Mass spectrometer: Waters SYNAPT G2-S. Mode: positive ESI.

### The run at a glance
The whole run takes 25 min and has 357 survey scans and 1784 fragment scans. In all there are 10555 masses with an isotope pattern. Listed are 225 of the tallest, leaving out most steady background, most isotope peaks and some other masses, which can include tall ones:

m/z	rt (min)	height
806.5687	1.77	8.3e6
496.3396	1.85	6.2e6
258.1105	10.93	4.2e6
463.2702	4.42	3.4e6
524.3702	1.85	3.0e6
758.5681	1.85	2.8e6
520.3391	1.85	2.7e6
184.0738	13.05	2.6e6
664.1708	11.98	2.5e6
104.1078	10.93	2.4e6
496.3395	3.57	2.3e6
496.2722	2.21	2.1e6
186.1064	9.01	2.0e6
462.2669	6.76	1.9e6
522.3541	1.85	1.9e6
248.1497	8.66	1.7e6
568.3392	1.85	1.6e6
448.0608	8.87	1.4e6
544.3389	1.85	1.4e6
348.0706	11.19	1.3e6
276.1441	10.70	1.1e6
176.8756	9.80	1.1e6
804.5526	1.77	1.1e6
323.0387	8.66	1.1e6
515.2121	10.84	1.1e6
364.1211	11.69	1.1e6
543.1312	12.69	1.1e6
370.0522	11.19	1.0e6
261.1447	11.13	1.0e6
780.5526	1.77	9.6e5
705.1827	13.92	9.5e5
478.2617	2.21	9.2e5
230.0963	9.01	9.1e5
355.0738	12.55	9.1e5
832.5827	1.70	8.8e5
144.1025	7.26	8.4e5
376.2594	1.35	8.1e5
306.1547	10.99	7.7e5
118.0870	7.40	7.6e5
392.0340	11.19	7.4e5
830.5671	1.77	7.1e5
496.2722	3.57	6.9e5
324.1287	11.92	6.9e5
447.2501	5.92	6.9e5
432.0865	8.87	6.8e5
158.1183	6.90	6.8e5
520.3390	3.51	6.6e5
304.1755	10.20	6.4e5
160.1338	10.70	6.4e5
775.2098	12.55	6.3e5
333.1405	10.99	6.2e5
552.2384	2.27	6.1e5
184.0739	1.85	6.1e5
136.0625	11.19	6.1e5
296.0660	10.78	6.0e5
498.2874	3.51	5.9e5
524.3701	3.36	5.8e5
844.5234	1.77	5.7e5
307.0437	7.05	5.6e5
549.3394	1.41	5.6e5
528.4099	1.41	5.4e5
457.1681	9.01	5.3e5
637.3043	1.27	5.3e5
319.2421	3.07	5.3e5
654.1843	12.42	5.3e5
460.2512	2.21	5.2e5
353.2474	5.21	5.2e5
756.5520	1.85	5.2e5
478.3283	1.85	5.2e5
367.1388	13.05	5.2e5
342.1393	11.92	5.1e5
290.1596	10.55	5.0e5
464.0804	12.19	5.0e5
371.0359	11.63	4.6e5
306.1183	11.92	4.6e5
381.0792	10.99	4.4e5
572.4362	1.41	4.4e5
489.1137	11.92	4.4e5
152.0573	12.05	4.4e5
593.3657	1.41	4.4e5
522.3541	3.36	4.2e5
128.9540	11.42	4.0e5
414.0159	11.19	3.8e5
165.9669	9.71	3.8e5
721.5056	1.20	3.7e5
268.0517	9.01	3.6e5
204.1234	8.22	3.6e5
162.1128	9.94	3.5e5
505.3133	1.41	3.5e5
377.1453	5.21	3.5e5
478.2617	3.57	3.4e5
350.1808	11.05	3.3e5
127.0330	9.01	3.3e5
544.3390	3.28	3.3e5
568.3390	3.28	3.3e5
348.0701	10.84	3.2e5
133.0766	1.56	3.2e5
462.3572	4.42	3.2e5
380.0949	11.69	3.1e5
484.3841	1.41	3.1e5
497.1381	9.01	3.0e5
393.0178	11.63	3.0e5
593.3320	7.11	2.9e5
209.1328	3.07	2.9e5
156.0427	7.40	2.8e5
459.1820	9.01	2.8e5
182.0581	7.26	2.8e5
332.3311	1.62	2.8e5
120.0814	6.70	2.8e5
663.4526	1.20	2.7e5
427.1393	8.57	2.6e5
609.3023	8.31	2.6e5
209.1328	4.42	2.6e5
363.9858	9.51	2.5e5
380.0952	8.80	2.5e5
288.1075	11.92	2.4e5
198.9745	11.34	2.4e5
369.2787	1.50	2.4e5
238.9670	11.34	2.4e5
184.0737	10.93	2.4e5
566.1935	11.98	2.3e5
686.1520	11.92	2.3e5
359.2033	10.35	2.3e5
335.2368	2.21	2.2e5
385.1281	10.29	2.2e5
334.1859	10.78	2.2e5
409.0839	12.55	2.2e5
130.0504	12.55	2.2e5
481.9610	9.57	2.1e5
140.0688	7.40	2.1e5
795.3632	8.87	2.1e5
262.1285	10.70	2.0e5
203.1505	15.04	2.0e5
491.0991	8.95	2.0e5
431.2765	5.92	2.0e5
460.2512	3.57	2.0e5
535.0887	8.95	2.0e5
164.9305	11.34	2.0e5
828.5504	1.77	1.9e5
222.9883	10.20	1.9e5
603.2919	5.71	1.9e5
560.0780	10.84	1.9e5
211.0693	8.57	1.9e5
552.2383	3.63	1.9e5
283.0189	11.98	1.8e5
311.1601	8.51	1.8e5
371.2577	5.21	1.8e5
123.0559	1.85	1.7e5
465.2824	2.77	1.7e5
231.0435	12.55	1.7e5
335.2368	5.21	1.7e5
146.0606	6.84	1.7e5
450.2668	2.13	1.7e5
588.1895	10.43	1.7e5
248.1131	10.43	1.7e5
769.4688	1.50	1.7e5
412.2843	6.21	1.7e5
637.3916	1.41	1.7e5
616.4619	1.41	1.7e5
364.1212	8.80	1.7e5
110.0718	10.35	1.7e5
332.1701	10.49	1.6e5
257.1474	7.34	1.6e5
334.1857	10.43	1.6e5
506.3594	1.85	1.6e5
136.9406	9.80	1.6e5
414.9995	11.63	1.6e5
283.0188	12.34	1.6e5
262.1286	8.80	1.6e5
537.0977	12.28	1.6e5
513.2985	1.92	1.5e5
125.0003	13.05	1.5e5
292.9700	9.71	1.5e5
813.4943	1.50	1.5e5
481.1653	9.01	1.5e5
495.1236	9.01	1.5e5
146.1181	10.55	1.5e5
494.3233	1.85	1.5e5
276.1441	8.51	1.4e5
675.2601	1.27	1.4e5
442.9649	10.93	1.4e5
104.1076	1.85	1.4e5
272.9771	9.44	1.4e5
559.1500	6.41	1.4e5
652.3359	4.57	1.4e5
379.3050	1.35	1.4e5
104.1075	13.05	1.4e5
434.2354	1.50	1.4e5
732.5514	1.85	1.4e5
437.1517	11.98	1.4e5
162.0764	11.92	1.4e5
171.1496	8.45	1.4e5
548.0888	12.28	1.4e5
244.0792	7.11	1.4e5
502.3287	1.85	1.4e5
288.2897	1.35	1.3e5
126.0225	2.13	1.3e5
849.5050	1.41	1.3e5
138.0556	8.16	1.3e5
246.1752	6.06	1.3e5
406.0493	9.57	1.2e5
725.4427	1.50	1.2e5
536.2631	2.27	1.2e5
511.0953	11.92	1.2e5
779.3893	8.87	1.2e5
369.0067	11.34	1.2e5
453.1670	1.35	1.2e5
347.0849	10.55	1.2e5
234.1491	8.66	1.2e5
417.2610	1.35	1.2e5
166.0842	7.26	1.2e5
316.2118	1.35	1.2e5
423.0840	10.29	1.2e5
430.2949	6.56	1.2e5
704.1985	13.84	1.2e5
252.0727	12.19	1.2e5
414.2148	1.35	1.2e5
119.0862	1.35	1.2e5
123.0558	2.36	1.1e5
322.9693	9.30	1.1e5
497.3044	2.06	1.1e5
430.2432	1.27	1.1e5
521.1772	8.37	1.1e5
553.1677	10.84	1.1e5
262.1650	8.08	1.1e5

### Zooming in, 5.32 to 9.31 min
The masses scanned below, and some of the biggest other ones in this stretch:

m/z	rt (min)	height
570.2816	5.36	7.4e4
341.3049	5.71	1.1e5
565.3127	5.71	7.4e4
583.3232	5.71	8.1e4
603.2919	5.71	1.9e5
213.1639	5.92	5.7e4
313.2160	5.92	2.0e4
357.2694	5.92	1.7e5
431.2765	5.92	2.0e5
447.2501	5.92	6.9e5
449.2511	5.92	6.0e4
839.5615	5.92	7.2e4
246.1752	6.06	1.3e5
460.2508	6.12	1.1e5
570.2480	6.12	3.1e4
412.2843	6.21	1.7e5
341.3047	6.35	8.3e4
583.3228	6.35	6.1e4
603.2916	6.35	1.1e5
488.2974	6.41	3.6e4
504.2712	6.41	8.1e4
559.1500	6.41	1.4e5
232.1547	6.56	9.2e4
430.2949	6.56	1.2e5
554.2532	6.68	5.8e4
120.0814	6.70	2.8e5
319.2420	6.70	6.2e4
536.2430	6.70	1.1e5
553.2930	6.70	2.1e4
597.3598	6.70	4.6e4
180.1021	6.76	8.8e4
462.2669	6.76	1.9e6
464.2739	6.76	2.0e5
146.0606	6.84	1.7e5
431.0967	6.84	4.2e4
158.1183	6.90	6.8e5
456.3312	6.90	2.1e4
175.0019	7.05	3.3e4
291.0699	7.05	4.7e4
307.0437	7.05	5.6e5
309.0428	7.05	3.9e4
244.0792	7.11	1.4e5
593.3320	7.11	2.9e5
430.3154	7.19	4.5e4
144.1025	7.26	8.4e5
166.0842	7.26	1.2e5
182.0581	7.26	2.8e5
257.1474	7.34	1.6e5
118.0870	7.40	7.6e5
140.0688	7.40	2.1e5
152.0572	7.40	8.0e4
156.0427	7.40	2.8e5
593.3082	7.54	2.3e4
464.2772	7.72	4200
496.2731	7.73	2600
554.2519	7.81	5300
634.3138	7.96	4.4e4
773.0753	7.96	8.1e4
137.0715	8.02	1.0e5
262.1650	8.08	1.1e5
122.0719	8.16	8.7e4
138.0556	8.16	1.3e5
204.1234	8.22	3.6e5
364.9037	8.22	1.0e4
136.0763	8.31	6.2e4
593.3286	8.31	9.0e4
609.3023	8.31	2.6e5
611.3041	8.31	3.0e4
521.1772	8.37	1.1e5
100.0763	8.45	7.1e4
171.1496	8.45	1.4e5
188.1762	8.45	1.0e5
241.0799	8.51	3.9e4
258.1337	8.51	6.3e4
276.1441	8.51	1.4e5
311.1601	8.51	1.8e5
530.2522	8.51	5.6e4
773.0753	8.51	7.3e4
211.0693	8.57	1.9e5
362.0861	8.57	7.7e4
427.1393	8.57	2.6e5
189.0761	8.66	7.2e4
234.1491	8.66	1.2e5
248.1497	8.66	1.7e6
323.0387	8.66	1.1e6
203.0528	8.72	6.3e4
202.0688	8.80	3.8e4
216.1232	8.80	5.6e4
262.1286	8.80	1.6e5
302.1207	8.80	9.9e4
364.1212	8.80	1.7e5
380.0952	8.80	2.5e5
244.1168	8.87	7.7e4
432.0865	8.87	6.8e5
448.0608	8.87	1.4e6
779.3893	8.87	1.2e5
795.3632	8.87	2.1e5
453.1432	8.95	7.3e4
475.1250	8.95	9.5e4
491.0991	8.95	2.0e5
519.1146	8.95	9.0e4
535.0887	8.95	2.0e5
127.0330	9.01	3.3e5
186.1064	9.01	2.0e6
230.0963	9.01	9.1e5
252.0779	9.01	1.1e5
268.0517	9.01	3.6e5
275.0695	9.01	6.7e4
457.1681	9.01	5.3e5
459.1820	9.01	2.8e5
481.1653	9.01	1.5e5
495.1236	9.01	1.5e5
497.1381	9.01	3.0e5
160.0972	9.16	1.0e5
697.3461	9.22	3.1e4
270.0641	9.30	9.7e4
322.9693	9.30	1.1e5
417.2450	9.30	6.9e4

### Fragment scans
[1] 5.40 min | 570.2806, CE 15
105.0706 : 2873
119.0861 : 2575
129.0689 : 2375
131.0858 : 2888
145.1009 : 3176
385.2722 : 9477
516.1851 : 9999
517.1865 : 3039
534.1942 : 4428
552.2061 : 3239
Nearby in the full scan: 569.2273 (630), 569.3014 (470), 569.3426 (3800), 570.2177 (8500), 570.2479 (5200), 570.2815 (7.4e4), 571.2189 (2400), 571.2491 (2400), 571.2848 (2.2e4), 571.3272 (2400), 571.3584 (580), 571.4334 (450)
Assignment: Ion formula probably C28H45NO9P+.

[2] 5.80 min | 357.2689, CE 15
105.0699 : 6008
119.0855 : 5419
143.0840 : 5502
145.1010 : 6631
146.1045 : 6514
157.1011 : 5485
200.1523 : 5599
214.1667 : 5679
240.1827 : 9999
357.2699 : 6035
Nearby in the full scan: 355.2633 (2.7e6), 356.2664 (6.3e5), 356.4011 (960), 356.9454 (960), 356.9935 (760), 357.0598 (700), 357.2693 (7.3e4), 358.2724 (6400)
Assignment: Ion formula probably C24H35O2+. What was isolated is the M+2 isotope of that ion.

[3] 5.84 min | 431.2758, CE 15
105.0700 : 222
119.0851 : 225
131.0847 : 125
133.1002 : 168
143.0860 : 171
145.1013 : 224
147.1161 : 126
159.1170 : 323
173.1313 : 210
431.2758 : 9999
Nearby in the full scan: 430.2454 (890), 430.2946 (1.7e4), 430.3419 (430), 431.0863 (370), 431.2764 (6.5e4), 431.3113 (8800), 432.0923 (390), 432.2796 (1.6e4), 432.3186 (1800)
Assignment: Ion formula probably C24H40NaO5+.
Peak formulas, by exact mass: 431.2758 = C24H40NaO5+ (precursor); 159.1170 = C12H15+; 147.1161 = C11H15+; 145.1013 = C11H13+; 143.0860 = C11H11+; 119.0851 = C9H11+; 105.0700 = C8H9+

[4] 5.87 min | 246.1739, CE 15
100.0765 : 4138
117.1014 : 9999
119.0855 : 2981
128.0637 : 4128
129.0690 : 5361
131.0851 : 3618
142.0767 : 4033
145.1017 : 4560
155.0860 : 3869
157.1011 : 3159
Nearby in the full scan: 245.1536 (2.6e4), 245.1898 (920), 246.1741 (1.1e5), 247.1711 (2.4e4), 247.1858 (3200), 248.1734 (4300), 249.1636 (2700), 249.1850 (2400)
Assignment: No confident match or formula.

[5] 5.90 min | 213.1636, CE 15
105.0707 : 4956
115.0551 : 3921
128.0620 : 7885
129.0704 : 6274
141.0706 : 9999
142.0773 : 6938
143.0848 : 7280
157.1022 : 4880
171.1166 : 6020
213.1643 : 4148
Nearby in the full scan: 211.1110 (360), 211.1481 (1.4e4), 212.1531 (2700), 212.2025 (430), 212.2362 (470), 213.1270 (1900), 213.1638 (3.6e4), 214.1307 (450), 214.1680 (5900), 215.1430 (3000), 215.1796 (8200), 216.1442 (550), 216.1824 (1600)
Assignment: Ion formula probably C16H21+.
Peak formulas, by exact mass: 213.1643 = C16H21+ (precursor); 171.1166 = C13H15+ loss of C3H6; 157.1022 = C12H13+ loss of C4H8; 143.0848 = C11H11+ loss of C5H10; 142.0773 = C11H10+•; 141.0706 = C11H9+ loss of C5H12; 129.0704 = C10H9+ loss of C6H12; 128.0620 = C10H8+•; 115.0551 = C9H7+ loss of C7H14; 105.0707 = C8H9+

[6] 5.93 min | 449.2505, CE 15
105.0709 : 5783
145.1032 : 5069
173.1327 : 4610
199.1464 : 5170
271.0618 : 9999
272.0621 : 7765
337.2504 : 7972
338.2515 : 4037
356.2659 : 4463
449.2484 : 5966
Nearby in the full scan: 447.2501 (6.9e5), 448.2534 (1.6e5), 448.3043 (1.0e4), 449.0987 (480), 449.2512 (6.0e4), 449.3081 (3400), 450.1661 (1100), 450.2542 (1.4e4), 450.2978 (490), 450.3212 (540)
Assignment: Small ions: 173.1327 C13H17+, 105.0709 C8H9+.

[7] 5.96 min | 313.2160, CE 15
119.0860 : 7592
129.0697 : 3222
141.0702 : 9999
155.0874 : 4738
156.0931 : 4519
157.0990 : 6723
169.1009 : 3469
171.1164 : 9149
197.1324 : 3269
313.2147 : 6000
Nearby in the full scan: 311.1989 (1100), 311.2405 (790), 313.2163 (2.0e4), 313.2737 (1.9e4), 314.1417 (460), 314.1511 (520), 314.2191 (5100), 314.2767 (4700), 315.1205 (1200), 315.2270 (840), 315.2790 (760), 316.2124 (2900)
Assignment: Composition C21H29O2+; not identified further. The spectrum may be mixed.

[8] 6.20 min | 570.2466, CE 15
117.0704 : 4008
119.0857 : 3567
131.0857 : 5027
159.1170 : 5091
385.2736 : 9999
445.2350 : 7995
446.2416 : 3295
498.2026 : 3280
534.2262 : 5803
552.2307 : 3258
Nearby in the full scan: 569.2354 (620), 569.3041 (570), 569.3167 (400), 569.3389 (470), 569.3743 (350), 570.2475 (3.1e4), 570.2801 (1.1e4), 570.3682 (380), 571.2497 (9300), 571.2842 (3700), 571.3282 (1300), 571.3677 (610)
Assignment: Mass differences fit 2 H2O to 534.2262. Small ions: 159.1170 C12H15+, 131.0857 C10H11+, 119.0857 C9H11+, 117.0704 C9H9+.

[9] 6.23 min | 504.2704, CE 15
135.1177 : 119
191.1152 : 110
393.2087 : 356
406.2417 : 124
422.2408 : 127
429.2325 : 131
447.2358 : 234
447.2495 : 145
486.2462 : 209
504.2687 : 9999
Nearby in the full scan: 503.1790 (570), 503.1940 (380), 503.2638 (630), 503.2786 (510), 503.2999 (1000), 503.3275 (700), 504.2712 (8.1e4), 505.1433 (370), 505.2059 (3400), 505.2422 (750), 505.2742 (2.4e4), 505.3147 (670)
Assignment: Small ions: 135.1177 C10H15+.

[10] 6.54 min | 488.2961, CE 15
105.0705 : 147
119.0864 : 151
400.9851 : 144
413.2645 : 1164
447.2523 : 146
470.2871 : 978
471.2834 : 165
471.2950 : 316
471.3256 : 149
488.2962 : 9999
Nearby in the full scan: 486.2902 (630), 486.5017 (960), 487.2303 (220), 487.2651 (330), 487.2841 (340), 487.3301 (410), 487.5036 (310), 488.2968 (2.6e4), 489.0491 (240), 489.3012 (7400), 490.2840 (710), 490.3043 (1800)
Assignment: Composition C26H43NNaO6+; not identified further.
Peak formulas, by exact mass: 488.2962 = C26H43NNaO6+ (precursor); 471.2950 = C26H42NNaO5+•; 470.2871 = C26H41NNaO5+ loss of H2O; 119.0864 = C9H11+; 105.0705 = C8H9+

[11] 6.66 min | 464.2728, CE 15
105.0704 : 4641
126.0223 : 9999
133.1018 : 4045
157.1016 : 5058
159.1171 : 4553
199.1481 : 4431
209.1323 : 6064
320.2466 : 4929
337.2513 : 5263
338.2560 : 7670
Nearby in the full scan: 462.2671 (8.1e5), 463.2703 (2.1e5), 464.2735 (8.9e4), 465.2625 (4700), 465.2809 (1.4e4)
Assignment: Ion formula probably C26H40NO4S+. What was isolated is the M+2 isotope of that ion.

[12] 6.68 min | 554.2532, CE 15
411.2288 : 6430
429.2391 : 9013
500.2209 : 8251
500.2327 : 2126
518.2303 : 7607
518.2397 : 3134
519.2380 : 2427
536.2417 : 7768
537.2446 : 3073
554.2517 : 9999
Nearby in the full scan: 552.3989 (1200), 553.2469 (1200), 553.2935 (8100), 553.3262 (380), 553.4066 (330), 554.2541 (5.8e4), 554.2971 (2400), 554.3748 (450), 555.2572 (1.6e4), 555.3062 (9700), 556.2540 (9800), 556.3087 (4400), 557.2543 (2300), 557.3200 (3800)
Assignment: No confident match or formula.

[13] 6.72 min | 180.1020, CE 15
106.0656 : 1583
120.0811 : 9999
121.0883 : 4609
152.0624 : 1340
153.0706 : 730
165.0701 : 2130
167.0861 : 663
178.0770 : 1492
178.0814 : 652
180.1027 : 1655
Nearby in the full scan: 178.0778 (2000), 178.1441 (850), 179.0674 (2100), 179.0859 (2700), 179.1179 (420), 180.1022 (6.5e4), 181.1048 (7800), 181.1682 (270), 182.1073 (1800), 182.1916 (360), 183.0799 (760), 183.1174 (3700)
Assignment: C10H14NO2+; most likely C10H13NO2 as [M+H]+. No structure assigned.
Peak formulas, by exact mass: 180.1027 = C10H14NO2+ (precursor); 121.0883 = C8H11N+•; 120.0811 = C8H10N+ loss of C2H4O2; 106.0656 = C7H8N+ loss of C3H6O2

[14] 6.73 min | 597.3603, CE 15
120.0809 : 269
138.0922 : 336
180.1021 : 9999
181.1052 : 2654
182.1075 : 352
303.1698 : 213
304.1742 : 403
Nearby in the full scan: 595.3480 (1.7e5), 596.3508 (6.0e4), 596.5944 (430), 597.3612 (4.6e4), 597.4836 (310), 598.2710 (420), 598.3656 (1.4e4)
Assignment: [M+H]+ of C33H48N4O6; best candidate, uncertain: Stercobilinogen, CCC1C(=O)NC(Cc2[nH]c(Cc3[nH]c(CC4NC(=O)C(C)C4CC)c(C)c3CCC(=O)O)c(CCC(=O)O)c2C)C1C. Class: Tetrapyrroles and derivatives.
Peak formulas, by exact mass: 180.1021 = C10H14NO2+
Ranked candidates for C33H48N4O6 [M+H]+: Stercobilinogen, CCC1C(=O)NC(Cc2[nH]c(Cc3[nH]c(CC4NC(=O)C(C)C4CC)c(C)c3CCC(=O)O)c(CCC(=O)O)c2C)C1C, p=0.65; other, p=0.35

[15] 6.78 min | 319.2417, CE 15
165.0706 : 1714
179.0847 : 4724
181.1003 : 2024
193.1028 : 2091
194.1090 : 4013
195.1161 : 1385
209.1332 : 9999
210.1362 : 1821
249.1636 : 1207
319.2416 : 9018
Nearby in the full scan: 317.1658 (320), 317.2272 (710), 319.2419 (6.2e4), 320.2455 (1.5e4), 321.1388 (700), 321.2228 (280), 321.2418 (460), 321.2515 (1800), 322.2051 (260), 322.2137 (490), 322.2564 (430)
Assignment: No confident match or formula.

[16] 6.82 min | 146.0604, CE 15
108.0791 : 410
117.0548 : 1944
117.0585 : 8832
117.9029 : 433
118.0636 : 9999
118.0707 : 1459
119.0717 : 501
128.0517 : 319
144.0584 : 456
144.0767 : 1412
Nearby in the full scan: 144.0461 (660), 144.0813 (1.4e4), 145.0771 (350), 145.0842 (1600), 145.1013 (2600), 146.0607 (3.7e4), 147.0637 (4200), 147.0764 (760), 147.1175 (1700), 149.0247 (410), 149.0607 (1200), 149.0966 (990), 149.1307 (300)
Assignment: Composition C9H8NO+; not identified further. A better scan would help confirm this.

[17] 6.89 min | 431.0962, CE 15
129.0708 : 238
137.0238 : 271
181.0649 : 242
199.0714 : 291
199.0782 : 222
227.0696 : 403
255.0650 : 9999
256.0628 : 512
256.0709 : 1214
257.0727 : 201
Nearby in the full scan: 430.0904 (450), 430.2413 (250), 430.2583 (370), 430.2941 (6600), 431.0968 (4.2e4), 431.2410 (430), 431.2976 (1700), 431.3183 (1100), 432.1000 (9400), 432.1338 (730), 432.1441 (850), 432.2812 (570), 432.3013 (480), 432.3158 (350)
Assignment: [M+H]+ of C21H18O10; a weak lead is daidzein-7-o-glucuronide, O=C(O)C1OC(Oc2ccc3c(=O)c(-c4ccc(O)cc4)coc3c2)C(O)C(O)C1O or something close to it.
Peak formulas, by exact mass: 255.0650 = C15H11O4+; 227.0696 = C14H11O3+
Ranked candidates for C21H18O10 [M+H]+: daidzein-7-o-glucuronide, O=C(O)C1OC(Oc2ccc3c(=O)c(-c4ccc(O)cc4)coc3c2)C(O)C(O)C1O, p=0.37; Daidzein 4'-O-glucuronide, O=C(O)C1OC(Oc2ccc(-c3coc4cc(O)ccc4c3=O)cc2)C(O)C(O)C1O, p=0.06; other, p=0.57

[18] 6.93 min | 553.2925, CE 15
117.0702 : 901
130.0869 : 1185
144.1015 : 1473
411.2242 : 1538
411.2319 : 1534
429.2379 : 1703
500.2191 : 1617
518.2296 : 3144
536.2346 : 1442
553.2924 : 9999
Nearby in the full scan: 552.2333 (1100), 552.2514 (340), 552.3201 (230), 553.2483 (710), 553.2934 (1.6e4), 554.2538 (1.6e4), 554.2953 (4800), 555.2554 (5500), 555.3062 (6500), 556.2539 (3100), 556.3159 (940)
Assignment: Small ions: 130.0869 C6H12NO2+, 117.0702 C9H9+.

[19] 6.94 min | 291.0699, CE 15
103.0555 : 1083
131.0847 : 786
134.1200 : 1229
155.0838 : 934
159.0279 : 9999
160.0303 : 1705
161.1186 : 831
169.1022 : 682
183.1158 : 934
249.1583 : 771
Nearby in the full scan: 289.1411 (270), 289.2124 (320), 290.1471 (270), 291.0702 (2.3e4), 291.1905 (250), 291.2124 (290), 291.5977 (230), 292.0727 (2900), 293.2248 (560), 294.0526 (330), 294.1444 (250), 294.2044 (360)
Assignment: [M+Na]+ of C10H12N4O5, probably Inosine, O=c1nc[nH]c2c1ncn2C1OC(CO)C(O)C1O. A better scan would help confirm this.
Peak formulas, by exact mass: 159.0279 = C5H4N4NaO+
Ranked candidates for C10H12N4O5 [M+Na]+: Inosine, O=c1nc[nH]c2c1ncn2C1OC(CO)C(O)C1O, p=0.87; other, p=0.13

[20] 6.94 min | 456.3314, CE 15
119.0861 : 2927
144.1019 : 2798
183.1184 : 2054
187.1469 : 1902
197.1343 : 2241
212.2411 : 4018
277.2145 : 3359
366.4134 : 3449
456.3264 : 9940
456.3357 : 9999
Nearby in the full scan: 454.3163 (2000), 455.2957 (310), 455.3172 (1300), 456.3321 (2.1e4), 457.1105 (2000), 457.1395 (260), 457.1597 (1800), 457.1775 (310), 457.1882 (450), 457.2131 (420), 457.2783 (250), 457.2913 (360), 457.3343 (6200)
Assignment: Small ions: 119.0861 C9H11+.

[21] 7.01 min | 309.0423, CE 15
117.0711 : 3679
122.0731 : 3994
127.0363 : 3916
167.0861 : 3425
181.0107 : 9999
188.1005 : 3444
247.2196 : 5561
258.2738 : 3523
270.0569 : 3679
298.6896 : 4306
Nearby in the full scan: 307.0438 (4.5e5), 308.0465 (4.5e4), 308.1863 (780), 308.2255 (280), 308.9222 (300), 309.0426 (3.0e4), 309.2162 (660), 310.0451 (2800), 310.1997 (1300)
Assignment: Not annotated.

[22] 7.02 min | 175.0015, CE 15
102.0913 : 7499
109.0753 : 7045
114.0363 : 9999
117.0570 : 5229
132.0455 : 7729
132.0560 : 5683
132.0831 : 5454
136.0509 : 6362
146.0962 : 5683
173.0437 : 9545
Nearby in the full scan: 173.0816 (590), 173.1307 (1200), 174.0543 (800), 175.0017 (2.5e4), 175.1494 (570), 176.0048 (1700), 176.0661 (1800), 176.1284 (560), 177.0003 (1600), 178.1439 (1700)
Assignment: Ion formula probably C5H4KN4O+. This ion alone may not settle the call. Some main peaks are unassigned, so the spectrum may be mixed.

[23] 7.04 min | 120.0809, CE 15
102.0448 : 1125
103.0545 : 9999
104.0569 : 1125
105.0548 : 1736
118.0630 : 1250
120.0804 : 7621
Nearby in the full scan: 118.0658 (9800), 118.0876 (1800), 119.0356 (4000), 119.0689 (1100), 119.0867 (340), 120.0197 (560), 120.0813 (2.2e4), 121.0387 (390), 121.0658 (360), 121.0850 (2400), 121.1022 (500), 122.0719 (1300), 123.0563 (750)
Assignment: Composition C8H10N+; not identified further. A better scan would help confirm this.
Peak formulas, by exact mass: 120.0804 = C8H10N+ (precursor); 103.0545 = C8H7+ loss of NH3

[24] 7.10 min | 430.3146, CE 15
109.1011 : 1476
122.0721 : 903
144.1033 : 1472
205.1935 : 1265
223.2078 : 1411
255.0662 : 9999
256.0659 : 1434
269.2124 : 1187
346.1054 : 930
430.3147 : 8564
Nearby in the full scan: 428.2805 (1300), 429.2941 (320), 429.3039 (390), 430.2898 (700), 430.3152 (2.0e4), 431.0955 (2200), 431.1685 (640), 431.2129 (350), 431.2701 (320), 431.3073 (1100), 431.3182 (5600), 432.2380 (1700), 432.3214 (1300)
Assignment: Small ions: 109.1011 C8H13+.

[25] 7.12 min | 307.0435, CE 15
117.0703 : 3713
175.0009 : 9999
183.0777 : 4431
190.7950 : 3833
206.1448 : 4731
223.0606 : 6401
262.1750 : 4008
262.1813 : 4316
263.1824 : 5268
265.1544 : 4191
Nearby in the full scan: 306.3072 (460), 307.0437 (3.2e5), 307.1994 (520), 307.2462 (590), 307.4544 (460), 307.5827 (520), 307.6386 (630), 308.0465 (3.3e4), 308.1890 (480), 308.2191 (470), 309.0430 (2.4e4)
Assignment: Appears at about the same time as scan 19, and together they fit one molecule, C10H12N4O5, as [M+Na]+ there and [M+K]+ here. Going by this scan only: Small ions: 117.0703 C9H9+.

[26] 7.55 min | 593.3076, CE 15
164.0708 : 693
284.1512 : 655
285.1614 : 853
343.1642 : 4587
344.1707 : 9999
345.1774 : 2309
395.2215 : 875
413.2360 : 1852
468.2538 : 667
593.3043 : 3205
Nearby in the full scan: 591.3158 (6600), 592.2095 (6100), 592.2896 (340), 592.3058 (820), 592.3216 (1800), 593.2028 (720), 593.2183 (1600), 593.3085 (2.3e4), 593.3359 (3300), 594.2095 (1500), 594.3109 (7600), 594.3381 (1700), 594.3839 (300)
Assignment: Candidate ion formulas, none certain: C27H49N2O10S+ 0.10.

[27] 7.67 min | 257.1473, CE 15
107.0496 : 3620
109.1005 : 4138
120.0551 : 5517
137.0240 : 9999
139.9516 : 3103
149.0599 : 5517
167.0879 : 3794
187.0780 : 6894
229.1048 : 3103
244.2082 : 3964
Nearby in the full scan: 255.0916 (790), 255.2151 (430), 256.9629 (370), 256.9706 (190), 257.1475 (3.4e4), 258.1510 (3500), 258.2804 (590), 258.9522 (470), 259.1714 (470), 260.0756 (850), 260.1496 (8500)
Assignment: Composition C10H22N2NaO4+; not identified further. A better scan would help confirm this. Some main peaks are unassigned, so the spectrum may be mixed.

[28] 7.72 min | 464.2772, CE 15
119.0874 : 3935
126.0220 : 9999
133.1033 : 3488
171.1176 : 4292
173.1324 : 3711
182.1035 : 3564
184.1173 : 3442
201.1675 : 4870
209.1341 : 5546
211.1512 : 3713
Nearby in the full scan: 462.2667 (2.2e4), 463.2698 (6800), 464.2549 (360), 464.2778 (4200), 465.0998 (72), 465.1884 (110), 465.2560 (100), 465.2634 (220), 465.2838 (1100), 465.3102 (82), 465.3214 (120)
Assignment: Small ions: 173.1324 C13H17+, 171.1176 C13H15+.

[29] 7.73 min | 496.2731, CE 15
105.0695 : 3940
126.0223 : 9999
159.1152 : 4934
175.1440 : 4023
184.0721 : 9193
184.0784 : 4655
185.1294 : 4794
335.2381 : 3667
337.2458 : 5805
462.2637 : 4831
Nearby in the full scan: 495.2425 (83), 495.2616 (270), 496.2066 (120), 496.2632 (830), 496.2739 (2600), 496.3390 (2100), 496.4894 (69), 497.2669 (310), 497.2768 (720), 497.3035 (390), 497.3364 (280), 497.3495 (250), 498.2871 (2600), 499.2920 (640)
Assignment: Small ions: 105.0695 C8H9+. The spectrum may be mixed.

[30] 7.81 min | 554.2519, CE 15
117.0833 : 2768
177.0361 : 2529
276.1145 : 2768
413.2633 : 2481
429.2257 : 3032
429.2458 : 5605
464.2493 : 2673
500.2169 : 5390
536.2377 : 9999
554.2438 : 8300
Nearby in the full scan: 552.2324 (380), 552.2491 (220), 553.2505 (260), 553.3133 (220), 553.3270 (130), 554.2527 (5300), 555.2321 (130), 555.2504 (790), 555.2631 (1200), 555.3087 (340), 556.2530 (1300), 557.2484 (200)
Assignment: No confident match or formula.

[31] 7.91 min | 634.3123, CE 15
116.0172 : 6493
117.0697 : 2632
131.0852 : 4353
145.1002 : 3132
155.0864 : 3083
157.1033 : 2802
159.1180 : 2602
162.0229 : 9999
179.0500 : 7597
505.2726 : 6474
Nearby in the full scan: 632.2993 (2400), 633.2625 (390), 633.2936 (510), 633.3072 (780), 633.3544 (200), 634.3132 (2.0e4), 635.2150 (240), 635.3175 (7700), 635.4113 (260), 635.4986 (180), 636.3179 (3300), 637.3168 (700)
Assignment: Ion formula probably C32H48N3O8S+.
Peak formulas, by exact mass: 505.2726 = C27H41N2O5S+; 179.0500 = C13H7O+; 162.0229 = C5H8NO3S+; 159.1180 = C12H15+; 155.0864 = C12H11+; 131.0852 = C10H11+; 117.0697 = C9H9+; 116.0172 = C4H6NOS+

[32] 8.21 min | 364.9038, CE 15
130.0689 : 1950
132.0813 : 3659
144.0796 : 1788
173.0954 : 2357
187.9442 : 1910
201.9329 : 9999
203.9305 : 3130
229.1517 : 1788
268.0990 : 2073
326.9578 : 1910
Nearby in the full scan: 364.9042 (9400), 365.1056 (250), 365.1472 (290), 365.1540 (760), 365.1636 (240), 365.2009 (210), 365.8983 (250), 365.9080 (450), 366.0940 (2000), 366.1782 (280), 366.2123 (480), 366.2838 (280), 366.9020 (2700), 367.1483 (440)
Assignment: Small ions: 132.0813 C9H10N+.

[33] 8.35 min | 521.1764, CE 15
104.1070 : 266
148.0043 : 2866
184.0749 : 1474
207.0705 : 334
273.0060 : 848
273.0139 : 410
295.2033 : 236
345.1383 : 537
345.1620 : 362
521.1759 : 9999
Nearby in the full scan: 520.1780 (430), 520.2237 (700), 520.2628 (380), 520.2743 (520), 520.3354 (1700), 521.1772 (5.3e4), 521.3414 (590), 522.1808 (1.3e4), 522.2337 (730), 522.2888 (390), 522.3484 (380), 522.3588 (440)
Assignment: Small ions: 104.1070 C5H14NO+.

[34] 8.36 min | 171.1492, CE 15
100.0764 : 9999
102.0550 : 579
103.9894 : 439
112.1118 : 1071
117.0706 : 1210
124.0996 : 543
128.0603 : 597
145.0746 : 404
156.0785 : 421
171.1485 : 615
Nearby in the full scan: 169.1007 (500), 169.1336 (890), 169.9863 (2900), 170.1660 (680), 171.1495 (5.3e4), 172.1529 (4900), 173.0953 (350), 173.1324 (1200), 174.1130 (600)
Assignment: Ion formula probably C9H19N2O+.
Peak formulas, by exact mass: 171.1485 = C9H19N2O+ (precursor); 112.1118 = C7H14N+ loss of C2H5NO; 100.0764 = C5H10NO+ loss of C4H9N

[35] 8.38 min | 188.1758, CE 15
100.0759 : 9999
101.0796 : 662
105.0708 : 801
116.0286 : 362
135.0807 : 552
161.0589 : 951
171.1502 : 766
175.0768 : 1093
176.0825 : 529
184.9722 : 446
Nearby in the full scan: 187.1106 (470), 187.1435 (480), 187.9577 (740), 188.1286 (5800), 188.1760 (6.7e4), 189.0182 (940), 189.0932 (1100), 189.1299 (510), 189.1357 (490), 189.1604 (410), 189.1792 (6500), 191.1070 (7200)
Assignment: Ion formula probably C9H22N3O+.
Peak formulas, by exact mass: 171.1502 = C9H19N2O+ loss of NH3; 100.0759 = C5H10NO+ loss of C4H12N2

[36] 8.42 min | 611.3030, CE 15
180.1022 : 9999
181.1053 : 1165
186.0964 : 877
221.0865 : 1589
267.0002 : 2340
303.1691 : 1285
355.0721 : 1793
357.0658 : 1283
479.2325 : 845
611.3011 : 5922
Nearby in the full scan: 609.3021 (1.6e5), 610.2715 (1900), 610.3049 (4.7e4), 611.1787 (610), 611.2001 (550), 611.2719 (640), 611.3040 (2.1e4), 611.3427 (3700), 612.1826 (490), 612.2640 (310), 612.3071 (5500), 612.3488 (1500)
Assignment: Ion formula probably C27H43N6O10+. This spectrum alone may not be enough to confirm it.
Peak formulas, by exact mass: 611.3011 = C27H43N6O10+ (precursor); 180.1022 = C10H14NO2+

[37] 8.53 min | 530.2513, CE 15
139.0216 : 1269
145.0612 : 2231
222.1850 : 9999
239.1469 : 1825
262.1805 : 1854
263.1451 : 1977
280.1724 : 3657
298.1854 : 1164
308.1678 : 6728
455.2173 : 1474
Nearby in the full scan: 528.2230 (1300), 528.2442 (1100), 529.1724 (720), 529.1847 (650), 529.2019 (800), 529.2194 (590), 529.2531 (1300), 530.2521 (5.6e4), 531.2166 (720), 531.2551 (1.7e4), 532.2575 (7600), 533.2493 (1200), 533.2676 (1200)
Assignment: Small ions: 145.0612 C5H9N2O3+. Candidate ion formulas, none certain: C24H40N3O8S+ 0.17.

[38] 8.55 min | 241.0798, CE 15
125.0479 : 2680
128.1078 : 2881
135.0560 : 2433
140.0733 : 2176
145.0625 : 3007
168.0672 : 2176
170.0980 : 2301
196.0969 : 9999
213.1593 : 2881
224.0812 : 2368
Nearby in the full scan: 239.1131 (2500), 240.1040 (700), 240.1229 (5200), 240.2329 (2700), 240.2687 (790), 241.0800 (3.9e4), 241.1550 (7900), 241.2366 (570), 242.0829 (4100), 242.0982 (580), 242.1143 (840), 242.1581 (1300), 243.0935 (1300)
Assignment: No confident match or formula.

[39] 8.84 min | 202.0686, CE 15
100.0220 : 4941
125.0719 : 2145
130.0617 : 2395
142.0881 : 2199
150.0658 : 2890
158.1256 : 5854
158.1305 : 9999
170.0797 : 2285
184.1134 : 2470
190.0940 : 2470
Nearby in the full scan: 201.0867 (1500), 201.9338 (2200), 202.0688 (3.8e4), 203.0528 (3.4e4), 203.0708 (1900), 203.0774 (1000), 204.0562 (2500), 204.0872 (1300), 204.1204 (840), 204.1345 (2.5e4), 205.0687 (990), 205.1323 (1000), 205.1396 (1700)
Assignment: Ion formula probably C6H13NNaO5+. This spectrum alone may not be enough to confirm it. Some main peaks are unassigned, so the spectrum may be mixed.

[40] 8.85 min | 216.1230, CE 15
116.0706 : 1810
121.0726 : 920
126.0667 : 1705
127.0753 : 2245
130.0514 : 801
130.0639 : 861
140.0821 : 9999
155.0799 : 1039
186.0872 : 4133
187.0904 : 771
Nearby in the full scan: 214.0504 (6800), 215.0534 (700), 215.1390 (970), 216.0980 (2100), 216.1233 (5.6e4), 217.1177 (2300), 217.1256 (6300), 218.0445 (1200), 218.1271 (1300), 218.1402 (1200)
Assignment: Ion formula probably C10H18NO4+. A better scan would help confirm this.

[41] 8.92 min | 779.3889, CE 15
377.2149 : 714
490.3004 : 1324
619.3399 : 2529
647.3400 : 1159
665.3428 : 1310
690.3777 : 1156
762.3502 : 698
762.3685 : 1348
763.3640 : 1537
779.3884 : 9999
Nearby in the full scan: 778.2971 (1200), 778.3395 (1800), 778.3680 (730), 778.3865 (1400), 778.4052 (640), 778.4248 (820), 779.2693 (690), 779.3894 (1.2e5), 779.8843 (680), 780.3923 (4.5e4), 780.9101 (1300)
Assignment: Ion formula probably C33H56N8NaO12+.
Peak formulas, by exact mass: 779.3884 = C33H56N8NaO12+ (precursor); 763.3640 = C32H52N8NaO12+ loss of CH4; 762.3685 = C33H53N7NaO12+ loss of NH3

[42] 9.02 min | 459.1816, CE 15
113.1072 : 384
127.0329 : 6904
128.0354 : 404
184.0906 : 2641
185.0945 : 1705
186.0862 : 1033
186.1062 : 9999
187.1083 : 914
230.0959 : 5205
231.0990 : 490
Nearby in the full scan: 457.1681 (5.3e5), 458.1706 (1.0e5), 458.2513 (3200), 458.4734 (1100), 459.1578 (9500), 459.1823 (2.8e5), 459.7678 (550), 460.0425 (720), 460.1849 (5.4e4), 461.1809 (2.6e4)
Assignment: Ion formula probably C18H31N6O4S2+.
Peak formulas, by exact mass: 186.1062 = C8H16N3S+; 185.0945 = C11H11N3+•; 184.0906 = C8H14N3S+; 127.0329 = C5H7N2S+

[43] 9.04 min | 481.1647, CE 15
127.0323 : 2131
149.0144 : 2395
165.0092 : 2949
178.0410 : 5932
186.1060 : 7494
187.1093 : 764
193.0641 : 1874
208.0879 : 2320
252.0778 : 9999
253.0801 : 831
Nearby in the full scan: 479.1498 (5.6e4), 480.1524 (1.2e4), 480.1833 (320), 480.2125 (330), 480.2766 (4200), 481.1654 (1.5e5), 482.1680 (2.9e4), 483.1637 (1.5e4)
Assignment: Elutes with scan 42, and together they fit one molecule, C18H30N6O4S2, as [M+H]+ there and [M+Na]+ here. From this scan alone: [2M+Na]+ of C9H15N3O2S; a weak lead is Ergothioneine, C[N+](C)(C)C(Cc1cnc([S-])[nH]1)C(=O)O or something close to it. This ion alone may not settle the call.
Peak formulas, by exact mass: 186.1060 = C8H16N3S+; 165.0092 = C5H6N2NaOS+; 149.0144 = C5H6N2NaS+; 127.0323 = C5H7N2S+

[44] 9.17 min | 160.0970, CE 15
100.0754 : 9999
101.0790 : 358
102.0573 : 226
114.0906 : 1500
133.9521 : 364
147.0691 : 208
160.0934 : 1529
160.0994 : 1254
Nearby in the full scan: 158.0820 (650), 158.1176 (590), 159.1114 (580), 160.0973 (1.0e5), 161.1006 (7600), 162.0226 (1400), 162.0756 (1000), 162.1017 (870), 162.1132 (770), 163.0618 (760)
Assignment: C7H14NO3+; most likely C7H13NO3 as [M+H]+. No structure assigned. A better scan would help confirm this.
Peak formulas, by exact mass: 114.0906 = C6H12NO+ loss of CH2O2; 100.0754 = C5H10NO+ loss of C2H4O2
Ranked candidates for C7H13NO3 [M+H]+: C2:0 N-Acyl 5-aminovaleric acid, CC(=O)NCCCCC(=O)O, p=0.10; other, p=0.90

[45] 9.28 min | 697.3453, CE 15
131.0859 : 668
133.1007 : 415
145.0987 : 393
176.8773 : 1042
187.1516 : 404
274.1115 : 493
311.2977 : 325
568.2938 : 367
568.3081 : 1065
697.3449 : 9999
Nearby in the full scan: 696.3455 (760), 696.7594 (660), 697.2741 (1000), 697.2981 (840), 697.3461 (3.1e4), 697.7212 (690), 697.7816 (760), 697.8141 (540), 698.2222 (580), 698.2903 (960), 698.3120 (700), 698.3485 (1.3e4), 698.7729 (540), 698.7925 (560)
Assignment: Small ions: 133.1007 C10H13+, 131.0859 C10H11+.

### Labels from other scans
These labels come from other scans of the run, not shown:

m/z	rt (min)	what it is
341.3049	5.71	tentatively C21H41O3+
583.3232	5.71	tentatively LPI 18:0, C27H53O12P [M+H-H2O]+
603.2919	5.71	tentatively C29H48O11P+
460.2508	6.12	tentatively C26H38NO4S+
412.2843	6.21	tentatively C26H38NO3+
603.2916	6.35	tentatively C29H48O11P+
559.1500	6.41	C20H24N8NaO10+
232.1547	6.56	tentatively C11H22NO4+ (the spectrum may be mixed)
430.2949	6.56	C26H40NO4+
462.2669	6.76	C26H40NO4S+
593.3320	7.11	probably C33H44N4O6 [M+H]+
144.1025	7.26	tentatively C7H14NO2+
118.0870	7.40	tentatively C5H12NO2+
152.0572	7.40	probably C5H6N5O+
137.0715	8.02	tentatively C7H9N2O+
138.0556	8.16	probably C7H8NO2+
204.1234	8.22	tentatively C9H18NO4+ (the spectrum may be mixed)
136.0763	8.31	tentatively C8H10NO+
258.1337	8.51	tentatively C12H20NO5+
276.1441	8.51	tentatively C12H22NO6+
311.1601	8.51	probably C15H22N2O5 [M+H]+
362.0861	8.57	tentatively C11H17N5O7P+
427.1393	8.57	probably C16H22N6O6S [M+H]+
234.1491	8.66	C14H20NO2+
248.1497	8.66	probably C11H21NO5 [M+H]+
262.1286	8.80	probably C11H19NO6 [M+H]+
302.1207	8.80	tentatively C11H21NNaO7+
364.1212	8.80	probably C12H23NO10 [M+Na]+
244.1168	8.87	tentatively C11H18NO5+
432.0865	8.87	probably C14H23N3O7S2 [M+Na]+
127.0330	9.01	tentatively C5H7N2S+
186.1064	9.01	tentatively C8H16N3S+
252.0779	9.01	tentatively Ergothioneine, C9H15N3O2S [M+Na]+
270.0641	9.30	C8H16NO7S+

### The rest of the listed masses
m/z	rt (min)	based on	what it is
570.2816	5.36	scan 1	tentatively C28H45NO9P+
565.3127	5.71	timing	probably [M+H-2H2O]+ of the molecule that gives 583.3232 (tentatively LPI 18:0)
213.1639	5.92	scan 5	tentatively C16H21+
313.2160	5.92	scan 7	probably C21H29O2+ (the spectrum may be mixed)
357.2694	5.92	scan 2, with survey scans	probably an isotope peak of 355.2634
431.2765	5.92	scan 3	tentatively C24H40NaO5+, which with 447.2501 and 839.5615 fits [M+Na]+ of C24H40O5
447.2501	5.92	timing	probably [M+K]+ of the molecule that gives 431.2765 (tentatively C24H40O5)
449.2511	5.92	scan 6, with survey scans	probably an isotope peak of 447.2501
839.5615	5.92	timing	probably [2M+Na]+ of the molecule that gives 431.2765 (tentatively C24H40O5)
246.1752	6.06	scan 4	unlabelled
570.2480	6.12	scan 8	unlabelled
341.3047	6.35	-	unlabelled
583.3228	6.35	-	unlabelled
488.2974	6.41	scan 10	C26H43NNaO6+
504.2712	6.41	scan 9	unlabelled
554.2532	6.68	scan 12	unlabelled
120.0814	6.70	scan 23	probably C8H10N+
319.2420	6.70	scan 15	unlabelled
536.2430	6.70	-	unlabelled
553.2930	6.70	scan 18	unlabelled
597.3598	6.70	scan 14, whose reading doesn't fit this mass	unlabelled
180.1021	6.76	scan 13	probably C10H13NO2 [M+H]+
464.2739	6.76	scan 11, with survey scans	probably an isotope peak of 462.2669
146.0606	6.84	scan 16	probably C9H8NO+
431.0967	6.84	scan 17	tentatively daidzein-7-o-glucuronide or an isomer, C21H18O10 [M+H]+
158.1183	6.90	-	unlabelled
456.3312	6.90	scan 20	unlabelled
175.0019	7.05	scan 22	tentatively C5H4KN4O+ (the spectrum may be mixed)
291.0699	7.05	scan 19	likely Inosine, C10H12N4O5 [M+Na]+
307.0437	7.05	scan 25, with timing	probably [M+K]+ of the molecule that gives 291.0699 (likely Inosine)
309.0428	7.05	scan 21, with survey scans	probably an isotope peak of 307.0437
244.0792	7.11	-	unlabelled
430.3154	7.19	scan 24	unlabelled
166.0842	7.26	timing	probably [M+Na]+ of the molecule that gives 144.1025 (tentatively C7H13NO2)
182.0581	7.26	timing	probably [M+K]+ of the molecule that gives 144.1025 (tentatively C7H13NO2)
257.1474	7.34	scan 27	probably C10H22N2NaO4+ (the spectrum may be mixed)
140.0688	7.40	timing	probably [M+Na]+ of the molecule that gives 118.0870 (tentatively C5H11NO2)
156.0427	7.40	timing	probably [M+K]+ of the molecule that gives 118.0870 (tentatively C5H11NO2)
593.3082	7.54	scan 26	unlabelled
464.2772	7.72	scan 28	unlabelled
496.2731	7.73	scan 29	unlabelled
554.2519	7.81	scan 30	unlabelled
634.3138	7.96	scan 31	tentatively C32H48N3O8S+
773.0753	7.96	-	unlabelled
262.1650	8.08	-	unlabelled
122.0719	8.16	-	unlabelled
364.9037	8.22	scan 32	unlabelled
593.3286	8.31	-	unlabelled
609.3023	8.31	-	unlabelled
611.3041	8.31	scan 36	tentatively C27H43N6O10+
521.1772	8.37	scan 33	unlabelled
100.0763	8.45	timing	probably an in-source fragment of the molecule that gives 171.1496 (tentatively C9H19N2O+)
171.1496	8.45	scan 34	tentatively C9H19N2O+
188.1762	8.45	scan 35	tentatively C9H22N3O+
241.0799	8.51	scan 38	unlabelled
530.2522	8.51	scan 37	unlabelled
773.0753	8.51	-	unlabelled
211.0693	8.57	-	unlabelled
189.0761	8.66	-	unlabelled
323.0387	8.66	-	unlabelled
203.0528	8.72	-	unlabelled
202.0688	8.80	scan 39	tentatively C6H13NNaO5+ (the spectrum may be mixed)
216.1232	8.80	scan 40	tentatively C10H18NO4+
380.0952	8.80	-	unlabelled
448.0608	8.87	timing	probably [M+K]+ of the molecule that gives 432.0865 (C14H23N3O7S2)
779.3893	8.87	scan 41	tentatively C33H56N8NaO12+
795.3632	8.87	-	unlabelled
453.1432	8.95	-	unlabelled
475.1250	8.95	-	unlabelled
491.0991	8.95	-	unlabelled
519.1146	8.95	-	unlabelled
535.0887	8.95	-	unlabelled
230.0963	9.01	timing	probably [M+H]+ of the molecule that gives 252.0779 (tentatively Ergothioneine)
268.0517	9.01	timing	probably [M+K]+ of the molecule that gives 252.0779 (tentatively Ergothioneine)
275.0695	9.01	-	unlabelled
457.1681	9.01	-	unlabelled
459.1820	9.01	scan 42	tentatively C18H31N6O4S2+, which with 497.1381 fits [M+H]+ of C18H30N6O4S2
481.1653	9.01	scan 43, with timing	probably [2M+Na]+ of the molecule that gives 252.0779 (tentatively Ergothioneine)
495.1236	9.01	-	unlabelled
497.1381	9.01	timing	probably [M+K]+ of the molecule that gives 459.1820 (tentatively C18H30N6O4S2)
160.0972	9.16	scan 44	probably C7H13NO3 [M+H]+
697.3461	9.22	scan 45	unlabelled
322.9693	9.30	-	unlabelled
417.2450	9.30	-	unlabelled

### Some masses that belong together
- At 5.71 min, 2 masses probably come from one molecule, tentatively LPI 18:0 (C27H53O12P): 583.3232 [M+H-H2O]+ and 565.3127 [M+H-2H2O]+.
- At 5.92 min, 3 masses probably come from one molecule, C24H40O5: 431.2765 [M+Na]+, 447.2501 [M+K]+ and 839.5615 [2M+Na]+.
- At 7.05 min, 2 masses probably come from one molecule, likely Inosine (C10H12N4O5): 291.0699 [M+Na]+ and 307.0437 [M+K]+.
- At 7.26 min, 3 masses probably come from one molecule, C7H13NO2: 144.1025 [M+H]+, 166.0842 [M+Na]+ and 182.0581 [M+K]+.
- At 7.40 min, 3 masses probably come from one molecule, C5H11NO2: 118.0870 [M+H]+, 140.0688 [M+Na]+ and 156.0427 [M+K]+.
- At 8.87 min, 2 masses probably come from one molecule, C14H23N3O7S2: 432.0865 [M+Na]+ and 448.0608 [M+K]+.
- At 9.01 min, 4 masses probably come from one molecule, tentatively Ergothioneine (C9H15N3O2S): 252.0779 [M+Na]+, 230.0963 [M+H]+, 268.0517 [M+K]+ and 481.1653 [2M+Na]+.
- At 9.01 min, 2 masses probably come from one molecule, C18H30N6O4S2: 459.1820 [M+H]+ and 497.1381 [M+K]+.